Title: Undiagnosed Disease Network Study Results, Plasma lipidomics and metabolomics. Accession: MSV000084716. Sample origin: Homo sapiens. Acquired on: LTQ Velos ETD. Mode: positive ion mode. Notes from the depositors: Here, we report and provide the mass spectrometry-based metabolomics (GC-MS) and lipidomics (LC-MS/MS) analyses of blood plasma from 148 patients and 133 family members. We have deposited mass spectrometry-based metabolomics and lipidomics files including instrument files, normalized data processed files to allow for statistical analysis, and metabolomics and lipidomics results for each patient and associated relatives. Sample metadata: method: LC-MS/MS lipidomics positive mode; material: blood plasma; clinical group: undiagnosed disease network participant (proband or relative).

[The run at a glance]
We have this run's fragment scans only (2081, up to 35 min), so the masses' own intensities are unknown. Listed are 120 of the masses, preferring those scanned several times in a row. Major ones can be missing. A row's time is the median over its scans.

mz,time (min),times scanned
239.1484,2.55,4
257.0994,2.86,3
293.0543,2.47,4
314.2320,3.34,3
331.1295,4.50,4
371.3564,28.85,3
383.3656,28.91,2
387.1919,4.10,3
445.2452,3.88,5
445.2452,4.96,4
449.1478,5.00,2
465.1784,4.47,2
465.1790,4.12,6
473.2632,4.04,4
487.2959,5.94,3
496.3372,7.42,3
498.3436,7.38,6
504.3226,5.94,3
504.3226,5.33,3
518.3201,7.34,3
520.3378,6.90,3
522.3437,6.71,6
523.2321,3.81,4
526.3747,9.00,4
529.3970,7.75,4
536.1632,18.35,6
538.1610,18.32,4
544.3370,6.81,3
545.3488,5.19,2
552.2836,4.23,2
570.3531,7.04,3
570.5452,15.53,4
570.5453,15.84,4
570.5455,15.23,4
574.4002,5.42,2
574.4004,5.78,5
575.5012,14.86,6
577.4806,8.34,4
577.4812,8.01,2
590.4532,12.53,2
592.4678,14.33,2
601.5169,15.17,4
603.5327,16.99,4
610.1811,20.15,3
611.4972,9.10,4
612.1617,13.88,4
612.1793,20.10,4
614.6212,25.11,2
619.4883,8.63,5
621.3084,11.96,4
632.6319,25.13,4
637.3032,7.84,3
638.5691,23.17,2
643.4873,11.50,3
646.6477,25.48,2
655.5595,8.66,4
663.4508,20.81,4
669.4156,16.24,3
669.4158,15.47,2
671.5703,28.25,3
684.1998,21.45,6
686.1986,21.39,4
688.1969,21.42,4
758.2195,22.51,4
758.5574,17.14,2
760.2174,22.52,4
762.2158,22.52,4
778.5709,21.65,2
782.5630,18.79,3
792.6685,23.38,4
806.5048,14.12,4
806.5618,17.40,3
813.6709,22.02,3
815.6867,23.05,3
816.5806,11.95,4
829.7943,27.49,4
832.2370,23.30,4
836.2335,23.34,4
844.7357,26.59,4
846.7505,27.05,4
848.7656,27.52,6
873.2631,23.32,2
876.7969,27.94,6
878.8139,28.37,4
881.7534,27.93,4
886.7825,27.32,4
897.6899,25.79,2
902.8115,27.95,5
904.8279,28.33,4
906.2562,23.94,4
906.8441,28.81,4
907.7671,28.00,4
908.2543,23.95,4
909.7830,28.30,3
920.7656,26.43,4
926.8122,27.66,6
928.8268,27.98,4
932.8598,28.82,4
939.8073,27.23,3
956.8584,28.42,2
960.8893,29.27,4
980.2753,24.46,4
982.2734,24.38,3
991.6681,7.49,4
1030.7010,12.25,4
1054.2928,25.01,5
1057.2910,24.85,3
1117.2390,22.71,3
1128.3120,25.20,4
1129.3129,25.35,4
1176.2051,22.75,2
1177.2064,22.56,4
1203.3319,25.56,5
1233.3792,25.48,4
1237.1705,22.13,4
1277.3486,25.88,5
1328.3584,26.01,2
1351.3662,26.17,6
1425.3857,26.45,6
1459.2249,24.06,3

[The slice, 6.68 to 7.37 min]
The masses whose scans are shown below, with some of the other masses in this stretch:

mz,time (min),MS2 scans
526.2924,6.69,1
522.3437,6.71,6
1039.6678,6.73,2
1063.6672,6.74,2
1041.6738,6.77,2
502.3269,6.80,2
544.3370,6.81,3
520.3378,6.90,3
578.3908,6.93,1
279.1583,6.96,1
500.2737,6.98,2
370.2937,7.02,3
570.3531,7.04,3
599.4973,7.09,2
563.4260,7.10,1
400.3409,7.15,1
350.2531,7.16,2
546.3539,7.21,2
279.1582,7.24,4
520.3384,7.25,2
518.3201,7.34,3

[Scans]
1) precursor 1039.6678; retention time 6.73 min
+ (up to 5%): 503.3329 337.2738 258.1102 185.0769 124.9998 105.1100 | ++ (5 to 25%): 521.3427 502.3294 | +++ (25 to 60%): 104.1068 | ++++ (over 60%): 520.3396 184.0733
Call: Ion formula probably C52H101N2O14P2+. (p = 0.84). Class: Glycerophospholipids.
Peak formulas, by exact mass: 104.1068 = C5H14NO+ | 184.0733 = C5H15NO4P+

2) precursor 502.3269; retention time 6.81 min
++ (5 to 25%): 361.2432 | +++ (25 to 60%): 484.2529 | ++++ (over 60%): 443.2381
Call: Ion formula probably C26H49NO6P+. A better scan would help confirm this.

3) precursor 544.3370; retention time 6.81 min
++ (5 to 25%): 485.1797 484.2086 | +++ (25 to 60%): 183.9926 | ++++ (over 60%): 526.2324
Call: The ion is C28H51NO7P+. A better scan would help confirm this. Some main peaks are unassigned, so the spectrum may be mixed.

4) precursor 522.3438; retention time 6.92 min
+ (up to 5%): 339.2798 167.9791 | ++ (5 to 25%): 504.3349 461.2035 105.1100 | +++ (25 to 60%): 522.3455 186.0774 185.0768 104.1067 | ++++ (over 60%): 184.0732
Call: Likely the lipid LPC 18:2 (C26H50NO7P, [M+H]+). The selected precursor is its M+2 isotope peak. (p = 0.76)

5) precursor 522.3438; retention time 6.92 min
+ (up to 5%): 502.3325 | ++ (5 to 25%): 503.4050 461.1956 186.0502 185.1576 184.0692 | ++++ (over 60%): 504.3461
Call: The ion is C26H51NO7P+. The selected precursor is its M+2 isotope peak.

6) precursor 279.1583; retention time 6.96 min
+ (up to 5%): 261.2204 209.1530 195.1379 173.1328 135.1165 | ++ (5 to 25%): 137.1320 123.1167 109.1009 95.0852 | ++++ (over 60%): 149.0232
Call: C16H23O4+; most likely C16H22O4 as [M+H]+. No structure assigned. (p = 0.96).
Peak formulas, by exact mass: 95.0852 = C7H11+ (C9H12O4 lost) | 109.1009 = C8H13+ (C8H10O4 lost) | 123.1167 = C9H15+ (C7H8O4 lost) | 137.1320 = C10H17+ (C6H6O4 lost) | 149.0232 = C8H5O3+ (C8H18O lost) | 195.1379 = C12H19O2+ (C4H4O2 lost)

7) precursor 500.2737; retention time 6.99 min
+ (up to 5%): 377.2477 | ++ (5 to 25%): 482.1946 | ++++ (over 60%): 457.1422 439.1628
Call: Ion formula probably C27H38N3O6+. Some main peaks are unassigned, so the spectrum may be mixed.

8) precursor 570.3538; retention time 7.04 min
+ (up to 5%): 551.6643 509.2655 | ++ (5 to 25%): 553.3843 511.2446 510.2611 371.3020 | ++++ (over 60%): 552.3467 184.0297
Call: The ion is C30H53NO7P+. A better scan would help confirm this.

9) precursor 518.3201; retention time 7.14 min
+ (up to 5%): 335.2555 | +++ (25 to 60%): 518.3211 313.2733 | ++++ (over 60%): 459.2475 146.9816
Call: A weak lead: LPC 16:0, C24H50NO7P, [M+Na]+. (p = 0.64).
Peak formulas, by exact mass: 146.9816 = C2H5NaO4P+ | 313.2733 = C19H37O3+ | 459.2475 = C21H41NaO7P+ (C3H9N lost) | 518.3211 = C24H50NNaO7P+ precursor

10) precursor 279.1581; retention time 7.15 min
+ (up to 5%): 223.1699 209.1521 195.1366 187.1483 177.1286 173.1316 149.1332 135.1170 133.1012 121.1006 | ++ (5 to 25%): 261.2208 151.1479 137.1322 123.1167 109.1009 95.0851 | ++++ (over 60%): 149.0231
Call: C16H23O4+; most likely C16H22O4 as [M+H]+. No structure assigned. (p = 0.94). Class: Benzene and substituted derivatives.
Peak formulas, by exact mass: 95.0851 = C7H11+ (C9H12O4 lost) | 109.1009 = C8H13+ (C8H10O4 lost) | 123.1167 = C9H15+ (C7H8O4 lost) | 137.1322 = C10H17+ (C6H6O4 lost) | 149.0231 = C8H5O3+ (C8H18O lost) | 151.1479 = C11H19+ (C5H4O4 lost) | 173.1316 = C13H17+ (C3H6O4 lost) | 195.1366 = C12H19O2+ (C4H4O2 lost) | 209.1521 = C13H21O2+ (C3H2O2 lost)

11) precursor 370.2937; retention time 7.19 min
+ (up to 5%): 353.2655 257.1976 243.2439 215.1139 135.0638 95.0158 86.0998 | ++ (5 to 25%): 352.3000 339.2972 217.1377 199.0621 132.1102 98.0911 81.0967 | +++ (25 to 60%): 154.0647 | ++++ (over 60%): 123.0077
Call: Ion formula probably C21H40NO4+. (p = 0.69)

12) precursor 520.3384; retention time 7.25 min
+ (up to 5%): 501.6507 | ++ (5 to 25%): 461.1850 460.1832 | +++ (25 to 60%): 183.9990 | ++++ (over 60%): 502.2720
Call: The ion is C26H51NO7P+. A better scan would help confirm this. Some main peaks are unassigned, so the spectrum may be mixed.

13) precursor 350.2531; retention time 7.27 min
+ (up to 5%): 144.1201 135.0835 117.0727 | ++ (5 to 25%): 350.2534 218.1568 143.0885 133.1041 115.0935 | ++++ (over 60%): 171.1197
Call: Candidate ion formulas, none certain: C18H40NOS2+, score 0.15. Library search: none.

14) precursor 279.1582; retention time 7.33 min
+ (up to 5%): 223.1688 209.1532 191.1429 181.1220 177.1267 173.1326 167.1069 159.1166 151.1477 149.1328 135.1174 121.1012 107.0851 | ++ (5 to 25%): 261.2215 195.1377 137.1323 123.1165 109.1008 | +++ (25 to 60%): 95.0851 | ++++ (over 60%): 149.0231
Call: C16H23O4+; most likely C16H22O4 as [M+H]+. No structure assigned. (p = 0.92).
Peak formulas, by exact mass: 95.0851 = C7H11+ (C9H12O4 lost) | 109.1008 = C8H13+ (C8H10O4 lost) | 123.1165 = C9H15+ (C7H8O4 lost) | 137.1323 = C10H17+ (C6H6O4 lost) | 149.0231 = C8H5O3+ (C8H18O lost) | 173.1326 = C13H17+ (C3H6O4 lost) | 177.1267 = C12H17O+ (C4H6O3 lost) | 181.1220 = C11H17O2+ (C5H6O2 lost) | 195.1377 = C12H19O2+ (C4H4O2 lost) | 209.1532 = C13H21O2+ (C3H2O2 lost)

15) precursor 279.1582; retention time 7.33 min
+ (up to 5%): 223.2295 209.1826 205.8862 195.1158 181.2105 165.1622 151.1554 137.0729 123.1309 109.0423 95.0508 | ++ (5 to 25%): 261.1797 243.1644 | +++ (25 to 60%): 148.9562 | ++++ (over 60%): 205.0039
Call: The ion is C16H23O4+. A better scan would help confirm this. Some main peaks are unassigned, so the spectrum may be mixed.

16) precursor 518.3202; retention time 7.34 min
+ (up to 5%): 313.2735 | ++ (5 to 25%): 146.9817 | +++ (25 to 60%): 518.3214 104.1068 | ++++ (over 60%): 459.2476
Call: Likely the lipid LPC 16:0 (C24H50NO7P, [M+Na]+). (p = 0.73).
Peak formulas, by exact mass: 104.1068 = C5H14NO+ | 146.9817 = C2H5NaO4P+ | 313.2735 = C19H37O3+ | 459.2476 = C21H41NaO7P+ (C3H9N lost) | 518.3214 = C24H50NNaO7P+ precursor

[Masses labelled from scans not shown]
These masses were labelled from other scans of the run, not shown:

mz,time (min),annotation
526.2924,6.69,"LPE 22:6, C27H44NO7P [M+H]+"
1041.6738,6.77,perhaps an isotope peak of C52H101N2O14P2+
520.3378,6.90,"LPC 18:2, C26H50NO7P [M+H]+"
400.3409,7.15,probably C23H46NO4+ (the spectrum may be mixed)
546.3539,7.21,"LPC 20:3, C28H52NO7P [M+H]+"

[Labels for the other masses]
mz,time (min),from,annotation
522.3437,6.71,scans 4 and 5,perhaps an isotope peak of C26H51NO7P+
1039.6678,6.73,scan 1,tentatively C52H101N2O14P2+
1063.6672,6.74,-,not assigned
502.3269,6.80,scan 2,tentatively C26H49NO6P+
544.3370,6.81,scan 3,probably C28H51NO7P+ (the spectrum may be mixed)
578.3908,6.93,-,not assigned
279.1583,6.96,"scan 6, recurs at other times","probably C16H22O4 [M+H]+ (perhaps background, or a peak's tail)"
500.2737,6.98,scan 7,tentatively C27H38N3O6+ (the spectrum may be mixed)
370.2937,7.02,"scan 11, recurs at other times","tentatively C21H40NO4+ (perhaps background, or a peak's tail)"
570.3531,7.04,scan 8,probably C30H53NO7P+
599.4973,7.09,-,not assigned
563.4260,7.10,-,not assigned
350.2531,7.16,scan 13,not assigned
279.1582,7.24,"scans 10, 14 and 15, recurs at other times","probably C16H22O4 [M+H]+ (perhaps background, or a peak's tail)"
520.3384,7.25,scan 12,probably C26H51NO7P+ (the spectrum may be mixed)
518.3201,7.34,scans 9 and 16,"likely LPC 16:0, C24H50NO7P [M+Na]+"